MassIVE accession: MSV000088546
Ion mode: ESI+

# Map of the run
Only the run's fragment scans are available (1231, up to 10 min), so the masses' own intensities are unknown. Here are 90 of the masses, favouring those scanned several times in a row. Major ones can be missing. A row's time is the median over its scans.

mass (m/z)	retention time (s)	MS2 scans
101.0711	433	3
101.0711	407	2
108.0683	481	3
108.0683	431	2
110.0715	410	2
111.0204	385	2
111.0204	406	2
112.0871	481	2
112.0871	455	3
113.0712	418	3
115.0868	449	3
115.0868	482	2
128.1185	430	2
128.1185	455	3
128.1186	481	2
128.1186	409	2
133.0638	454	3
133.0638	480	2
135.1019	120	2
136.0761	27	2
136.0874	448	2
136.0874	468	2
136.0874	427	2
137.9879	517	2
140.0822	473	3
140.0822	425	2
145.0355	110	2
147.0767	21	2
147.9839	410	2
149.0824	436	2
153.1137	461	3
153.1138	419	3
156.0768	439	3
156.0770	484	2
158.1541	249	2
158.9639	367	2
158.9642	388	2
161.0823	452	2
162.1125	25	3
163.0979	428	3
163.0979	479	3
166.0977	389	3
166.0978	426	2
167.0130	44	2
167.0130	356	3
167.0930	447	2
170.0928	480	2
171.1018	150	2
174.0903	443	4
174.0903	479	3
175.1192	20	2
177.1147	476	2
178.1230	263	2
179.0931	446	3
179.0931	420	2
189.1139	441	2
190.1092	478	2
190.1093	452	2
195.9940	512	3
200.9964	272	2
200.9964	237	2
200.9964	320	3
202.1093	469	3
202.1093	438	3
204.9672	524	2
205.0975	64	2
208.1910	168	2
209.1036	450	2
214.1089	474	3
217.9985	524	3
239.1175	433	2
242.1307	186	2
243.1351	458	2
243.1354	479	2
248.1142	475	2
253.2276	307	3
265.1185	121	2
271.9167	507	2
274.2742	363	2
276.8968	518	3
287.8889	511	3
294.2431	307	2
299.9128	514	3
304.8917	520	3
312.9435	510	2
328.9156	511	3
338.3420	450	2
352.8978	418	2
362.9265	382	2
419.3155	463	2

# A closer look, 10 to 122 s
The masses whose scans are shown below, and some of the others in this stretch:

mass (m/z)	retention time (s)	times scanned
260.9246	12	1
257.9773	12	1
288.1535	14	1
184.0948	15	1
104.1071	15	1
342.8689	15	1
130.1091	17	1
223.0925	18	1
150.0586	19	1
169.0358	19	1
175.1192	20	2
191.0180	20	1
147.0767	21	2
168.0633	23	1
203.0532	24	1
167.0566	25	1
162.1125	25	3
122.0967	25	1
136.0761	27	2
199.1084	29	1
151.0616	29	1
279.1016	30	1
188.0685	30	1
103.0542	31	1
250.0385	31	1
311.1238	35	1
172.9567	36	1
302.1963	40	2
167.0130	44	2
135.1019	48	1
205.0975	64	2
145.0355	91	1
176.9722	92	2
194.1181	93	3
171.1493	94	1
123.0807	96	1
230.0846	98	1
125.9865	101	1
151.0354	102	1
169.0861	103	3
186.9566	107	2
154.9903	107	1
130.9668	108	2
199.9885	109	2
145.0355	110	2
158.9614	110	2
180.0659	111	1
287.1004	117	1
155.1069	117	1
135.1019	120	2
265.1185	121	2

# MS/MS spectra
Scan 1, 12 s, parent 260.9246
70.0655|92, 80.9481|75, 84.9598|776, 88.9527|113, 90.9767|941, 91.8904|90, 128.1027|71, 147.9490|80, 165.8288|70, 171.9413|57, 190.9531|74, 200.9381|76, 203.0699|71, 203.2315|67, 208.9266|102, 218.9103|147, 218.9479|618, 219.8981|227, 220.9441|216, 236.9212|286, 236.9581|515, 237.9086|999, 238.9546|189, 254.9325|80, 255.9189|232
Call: Likely inorganic or metal-containing ion. Confidence 0.65.

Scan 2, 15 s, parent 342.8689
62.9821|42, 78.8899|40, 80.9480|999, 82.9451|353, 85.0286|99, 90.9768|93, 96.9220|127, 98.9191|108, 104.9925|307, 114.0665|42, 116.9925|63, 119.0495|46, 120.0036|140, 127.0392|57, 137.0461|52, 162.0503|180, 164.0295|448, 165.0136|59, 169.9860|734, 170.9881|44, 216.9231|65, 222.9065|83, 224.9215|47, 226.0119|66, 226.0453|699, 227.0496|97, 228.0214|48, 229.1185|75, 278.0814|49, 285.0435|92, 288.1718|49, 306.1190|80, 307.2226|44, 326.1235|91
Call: Low-mass fragments fit 137.0461 C5H5N4O+, 127.0392 C6H7O3+, 85.0286 C4H5O2+.

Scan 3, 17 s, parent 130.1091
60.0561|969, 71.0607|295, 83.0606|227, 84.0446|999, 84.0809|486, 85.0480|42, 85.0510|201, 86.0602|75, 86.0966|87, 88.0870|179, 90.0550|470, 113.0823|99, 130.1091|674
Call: Ion formula C4H12N5+; adduct and structure open. This scan alone may not settle the call.

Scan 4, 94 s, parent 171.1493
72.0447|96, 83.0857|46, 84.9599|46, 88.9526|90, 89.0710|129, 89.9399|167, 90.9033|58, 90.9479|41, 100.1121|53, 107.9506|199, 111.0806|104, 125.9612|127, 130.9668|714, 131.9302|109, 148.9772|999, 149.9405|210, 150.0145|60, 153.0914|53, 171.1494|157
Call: Ion formula probably C9H19N2O+. Some main peaks are unassigned, so the spectrum may be mixed.

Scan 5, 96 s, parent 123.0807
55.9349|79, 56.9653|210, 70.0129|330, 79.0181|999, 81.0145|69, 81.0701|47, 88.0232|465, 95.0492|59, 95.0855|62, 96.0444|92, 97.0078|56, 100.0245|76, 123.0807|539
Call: Likely formula C8H10O ([M+H]+, ion C8H11O+).

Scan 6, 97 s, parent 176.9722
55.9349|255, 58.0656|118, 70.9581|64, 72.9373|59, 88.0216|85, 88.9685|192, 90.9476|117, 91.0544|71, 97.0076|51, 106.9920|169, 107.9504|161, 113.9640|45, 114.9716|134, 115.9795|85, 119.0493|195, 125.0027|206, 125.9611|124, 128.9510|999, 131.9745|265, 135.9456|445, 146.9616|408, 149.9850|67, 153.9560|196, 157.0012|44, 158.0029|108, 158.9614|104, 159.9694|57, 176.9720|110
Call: Likely inorganic or metal-containing ion. Confidence 0.80.

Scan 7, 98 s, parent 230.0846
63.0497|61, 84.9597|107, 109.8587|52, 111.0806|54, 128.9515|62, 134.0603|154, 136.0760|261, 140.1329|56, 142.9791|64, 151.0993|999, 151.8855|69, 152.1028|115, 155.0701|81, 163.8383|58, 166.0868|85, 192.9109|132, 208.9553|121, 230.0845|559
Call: [M+H]+ of C10H15NO3S; best candidate, uncertain: 4-methoxy-3,5-dimethyl-2-(methylsulfonylmethyl)pyridine, COc1c(C)cnc(CS(C)(=O)=O)c1C. This scan alone may not settle the call. Confidence 0.62.
Chance of each structure for C10H15NO3S [M+H]+: 4-methoxy-3,5-dimethyl-2-(methylsulfonylmethyl)pyridine, COc1c(C)cnc(CS(C)(=O)=O)c1C: 0.62; none of these: 0.38
Peaks: 230.0845: precursor; 166.0868: C9H12NO2+; 155.0701: C8H11O3+; 151.0993: C9H13NO+•; 142.9791: C5H3O3S+; 136.0760: C8H10NO+; 134.0603: C8H8NO+; 111.0806: C7H11O+

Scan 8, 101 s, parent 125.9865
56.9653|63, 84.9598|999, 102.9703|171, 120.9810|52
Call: Likely calcium adduct ion: CaC3H4NO2+. Confidence 0.65.

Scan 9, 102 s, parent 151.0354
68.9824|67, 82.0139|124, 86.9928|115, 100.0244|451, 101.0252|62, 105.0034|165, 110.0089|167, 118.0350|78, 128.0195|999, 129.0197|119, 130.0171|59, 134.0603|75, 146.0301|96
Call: Likely magnesium adduct ion: MgC5H7N2O2+. Confidence 0.79.

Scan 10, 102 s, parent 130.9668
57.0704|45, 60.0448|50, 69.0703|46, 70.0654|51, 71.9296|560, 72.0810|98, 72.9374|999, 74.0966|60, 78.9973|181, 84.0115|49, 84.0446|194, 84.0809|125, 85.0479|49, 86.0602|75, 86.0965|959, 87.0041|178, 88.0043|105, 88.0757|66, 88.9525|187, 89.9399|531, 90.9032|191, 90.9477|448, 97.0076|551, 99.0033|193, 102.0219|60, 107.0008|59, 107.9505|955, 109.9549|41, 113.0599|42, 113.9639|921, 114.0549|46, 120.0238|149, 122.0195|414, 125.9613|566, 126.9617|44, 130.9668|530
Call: Likely iron adduct ion: FeC2H5NO2+. Confidence 0.97.

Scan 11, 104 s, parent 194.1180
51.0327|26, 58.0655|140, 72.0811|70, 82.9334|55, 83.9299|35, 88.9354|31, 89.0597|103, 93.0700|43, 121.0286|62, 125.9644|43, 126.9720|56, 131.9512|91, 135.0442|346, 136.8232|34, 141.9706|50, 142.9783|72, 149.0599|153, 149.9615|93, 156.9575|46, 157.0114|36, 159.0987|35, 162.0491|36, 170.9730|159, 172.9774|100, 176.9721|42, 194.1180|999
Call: Ion formula probably C11H16NO2+.

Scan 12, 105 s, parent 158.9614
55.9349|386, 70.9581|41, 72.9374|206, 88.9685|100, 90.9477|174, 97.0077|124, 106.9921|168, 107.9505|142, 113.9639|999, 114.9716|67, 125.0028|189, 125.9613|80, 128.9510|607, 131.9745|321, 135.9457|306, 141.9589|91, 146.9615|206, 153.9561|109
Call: Likely salt cluster ion. Confidence 0.80.

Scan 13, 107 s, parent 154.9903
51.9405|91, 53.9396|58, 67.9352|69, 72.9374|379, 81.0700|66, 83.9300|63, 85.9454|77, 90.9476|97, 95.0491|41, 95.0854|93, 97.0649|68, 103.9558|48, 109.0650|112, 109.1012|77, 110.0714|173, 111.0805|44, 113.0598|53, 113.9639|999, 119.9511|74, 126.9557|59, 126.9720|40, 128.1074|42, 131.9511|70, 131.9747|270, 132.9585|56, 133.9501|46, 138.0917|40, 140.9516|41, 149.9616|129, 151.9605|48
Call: Likely inorganic or metal-containing ion. Confidence 0.80.

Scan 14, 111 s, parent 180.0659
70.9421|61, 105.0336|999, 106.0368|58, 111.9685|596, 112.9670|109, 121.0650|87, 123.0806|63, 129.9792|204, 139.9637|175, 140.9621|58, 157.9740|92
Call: Ion formula C9H10NO3+; adduct and structure open. Some main peaks are unassigned, so the spectrum may be mixed.

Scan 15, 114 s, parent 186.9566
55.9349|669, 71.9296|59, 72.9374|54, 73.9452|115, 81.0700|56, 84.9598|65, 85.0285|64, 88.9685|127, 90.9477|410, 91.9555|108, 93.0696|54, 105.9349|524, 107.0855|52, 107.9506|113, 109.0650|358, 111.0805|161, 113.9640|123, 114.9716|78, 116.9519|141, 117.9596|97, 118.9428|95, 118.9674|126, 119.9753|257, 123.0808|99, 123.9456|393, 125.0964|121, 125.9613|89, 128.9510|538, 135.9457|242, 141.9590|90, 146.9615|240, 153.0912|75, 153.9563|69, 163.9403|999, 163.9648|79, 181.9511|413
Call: Likely inorganic or metal-containing ion. Confidence 0.80.

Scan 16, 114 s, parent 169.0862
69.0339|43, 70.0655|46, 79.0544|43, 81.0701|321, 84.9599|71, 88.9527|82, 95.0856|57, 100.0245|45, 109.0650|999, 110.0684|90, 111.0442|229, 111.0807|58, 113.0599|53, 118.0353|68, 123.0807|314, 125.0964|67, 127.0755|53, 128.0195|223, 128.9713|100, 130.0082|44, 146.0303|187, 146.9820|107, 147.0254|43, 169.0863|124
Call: Likely formula C9H12O3 ([M+H]+, ion C9H13O3+). Confidence 0.89.
Chance of each structure for C9H12O3 [M+H]+: 3,5-dimethyl-5-(2-oxopropyl)furan-2-one, CC(=O)CC1(C)C=C(C)C(=O)O1: 0.18; 3-methyl-2-(3-oxobutyl)-2H-furan-5-one, CC(=O)CCC1OC(=O)C=C1C: 0.08; CC(=O)CCC1=C(C)COC1=O (in silico): 0.07; CC(=O)CC1OC(=O)C(C)=C1C (in silico): 0.03; none of these: 0.64
Peaks: 169.0863: precursor; 127.0755: C7H11O2+; 125.0964: C8H13O+; 123.0807: C8H11O+; 113.0599: C6H9O2+; 111.0807: C7H11O+; 111.0442: C6H7O2+; 109.0650: C7H9O+; 95.0856: C7H11+; 81.0701: C6H9+; 79.0544: C6H7+; 69.0339: C4H5O+

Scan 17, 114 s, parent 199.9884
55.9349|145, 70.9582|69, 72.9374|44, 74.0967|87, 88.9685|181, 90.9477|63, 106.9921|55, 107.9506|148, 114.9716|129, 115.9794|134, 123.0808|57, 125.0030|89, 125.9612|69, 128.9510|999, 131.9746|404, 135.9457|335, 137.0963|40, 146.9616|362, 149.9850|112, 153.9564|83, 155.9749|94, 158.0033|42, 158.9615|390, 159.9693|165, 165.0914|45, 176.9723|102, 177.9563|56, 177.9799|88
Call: Likely inorganic or metal-containing ion. Confidence 0.80.

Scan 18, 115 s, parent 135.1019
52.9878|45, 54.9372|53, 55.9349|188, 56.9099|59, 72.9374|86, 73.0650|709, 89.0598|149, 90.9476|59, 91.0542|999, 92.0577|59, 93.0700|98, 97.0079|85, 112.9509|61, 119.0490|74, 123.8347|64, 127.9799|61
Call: Ion formula C6H15O3+; adduct and structure open.

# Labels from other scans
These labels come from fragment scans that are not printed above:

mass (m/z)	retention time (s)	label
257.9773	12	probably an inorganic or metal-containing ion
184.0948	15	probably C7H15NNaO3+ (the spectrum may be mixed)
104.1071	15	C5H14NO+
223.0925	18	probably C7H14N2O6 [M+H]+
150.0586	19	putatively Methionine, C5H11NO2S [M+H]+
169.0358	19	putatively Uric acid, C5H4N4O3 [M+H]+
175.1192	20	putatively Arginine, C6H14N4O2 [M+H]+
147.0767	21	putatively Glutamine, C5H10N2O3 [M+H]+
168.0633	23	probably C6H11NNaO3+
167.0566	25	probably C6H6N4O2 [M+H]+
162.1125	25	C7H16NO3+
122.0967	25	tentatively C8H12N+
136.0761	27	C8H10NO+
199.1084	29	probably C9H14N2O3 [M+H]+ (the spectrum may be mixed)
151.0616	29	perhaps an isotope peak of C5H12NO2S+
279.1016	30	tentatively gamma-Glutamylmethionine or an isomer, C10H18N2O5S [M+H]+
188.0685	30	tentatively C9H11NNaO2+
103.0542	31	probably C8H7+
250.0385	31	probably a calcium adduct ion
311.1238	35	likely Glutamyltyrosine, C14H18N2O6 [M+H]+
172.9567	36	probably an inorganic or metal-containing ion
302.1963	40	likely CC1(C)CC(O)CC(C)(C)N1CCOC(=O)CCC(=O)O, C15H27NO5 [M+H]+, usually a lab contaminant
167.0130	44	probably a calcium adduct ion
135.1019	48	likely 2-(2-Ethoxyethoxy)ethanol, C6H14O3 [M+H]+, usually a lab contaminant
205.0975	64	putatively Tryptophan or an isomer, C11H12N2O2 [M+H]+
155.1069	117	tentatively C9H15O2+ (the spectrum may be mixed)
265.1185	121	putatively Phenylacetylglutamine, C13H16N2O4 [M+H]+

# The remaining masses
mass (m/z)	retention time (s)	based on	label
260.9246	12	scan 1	probably an inorganic or metal-containing ion
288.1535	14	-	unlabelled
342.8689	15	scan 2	unlabelled
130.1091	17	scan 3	probably C4H12N5+
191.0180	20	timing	probably [M+Na]+ of the molecule that gives 169.0358 (putatively Uric acid)
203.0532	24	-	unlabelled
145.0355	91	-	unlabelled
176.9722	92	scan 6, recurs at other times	probably an inorganic or metal-containing ion (perhaps background, or a peak's tail)
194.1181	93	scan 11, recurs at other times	tentatively C11H16NO2+ (perhaps background, or a peak's tail)
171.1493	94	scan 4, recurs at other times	tentatively C9H19N2O+ (the spectrum may be mixed) (perhaps background, or a peak's tail)
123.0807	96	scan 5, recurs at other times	probably C8H10O [M+H]+ (perhaps background, or a peak's tail)
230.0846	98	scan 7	tentatively 4-methoxy-3,5-dimethyl-2-(methylsulfonylmethyl)pyridine, C10H15NO3S [M+H]+
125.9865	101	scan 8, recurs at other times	probably a calcium adduct ion (perhaps background, or a peak's tail)
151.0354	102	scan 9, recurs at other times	probably a magnesium adduct ion (perhaps background, or a peak's tail)
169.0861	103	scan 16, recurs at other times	probably C9H12O3 [M+H]+ (perhaps background, or a peak's tail)
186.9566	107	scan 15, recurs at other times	probably an inorganic or metal-containing ion (perhaps background, or a peak's tail)
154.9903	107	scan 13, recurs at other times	probably an inorganic or metal-containing ion (perhaps background, or a peak's tail)
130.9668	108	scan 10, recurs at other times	probably an iron adduct ion (perhaps background, or a peak's tail)
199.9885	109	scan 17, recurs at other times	probably an inorganic or metal-containing ion (perhaps background, or a peak's tail)
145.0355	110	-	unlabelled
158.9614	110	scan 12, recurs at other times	probably a salt cluster ion (perhaps background, or a peak's tail)
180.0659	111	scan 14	probably C9H10NO3+ (the spectrum may be mixed)
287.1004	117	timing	probably [M+Na]+ of the molecule that gives 265.1185 (putatively Phenylacetylglutamine)
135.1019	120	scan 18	probably C6H15O3+

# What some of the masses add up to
- At 19 s, 2 masses probably come from one molecule, putatively Uric acid (C5H4N4O3): 169.0358 [M+H]+ and 191.0180 [M+Na]+.
- At 121 s, 2 masses probably come from one molecule, putatively Phenylacetylglutamine (C13H16N2O4): 265.1185 [M+H]+ and 287.1004 [M+Na]+.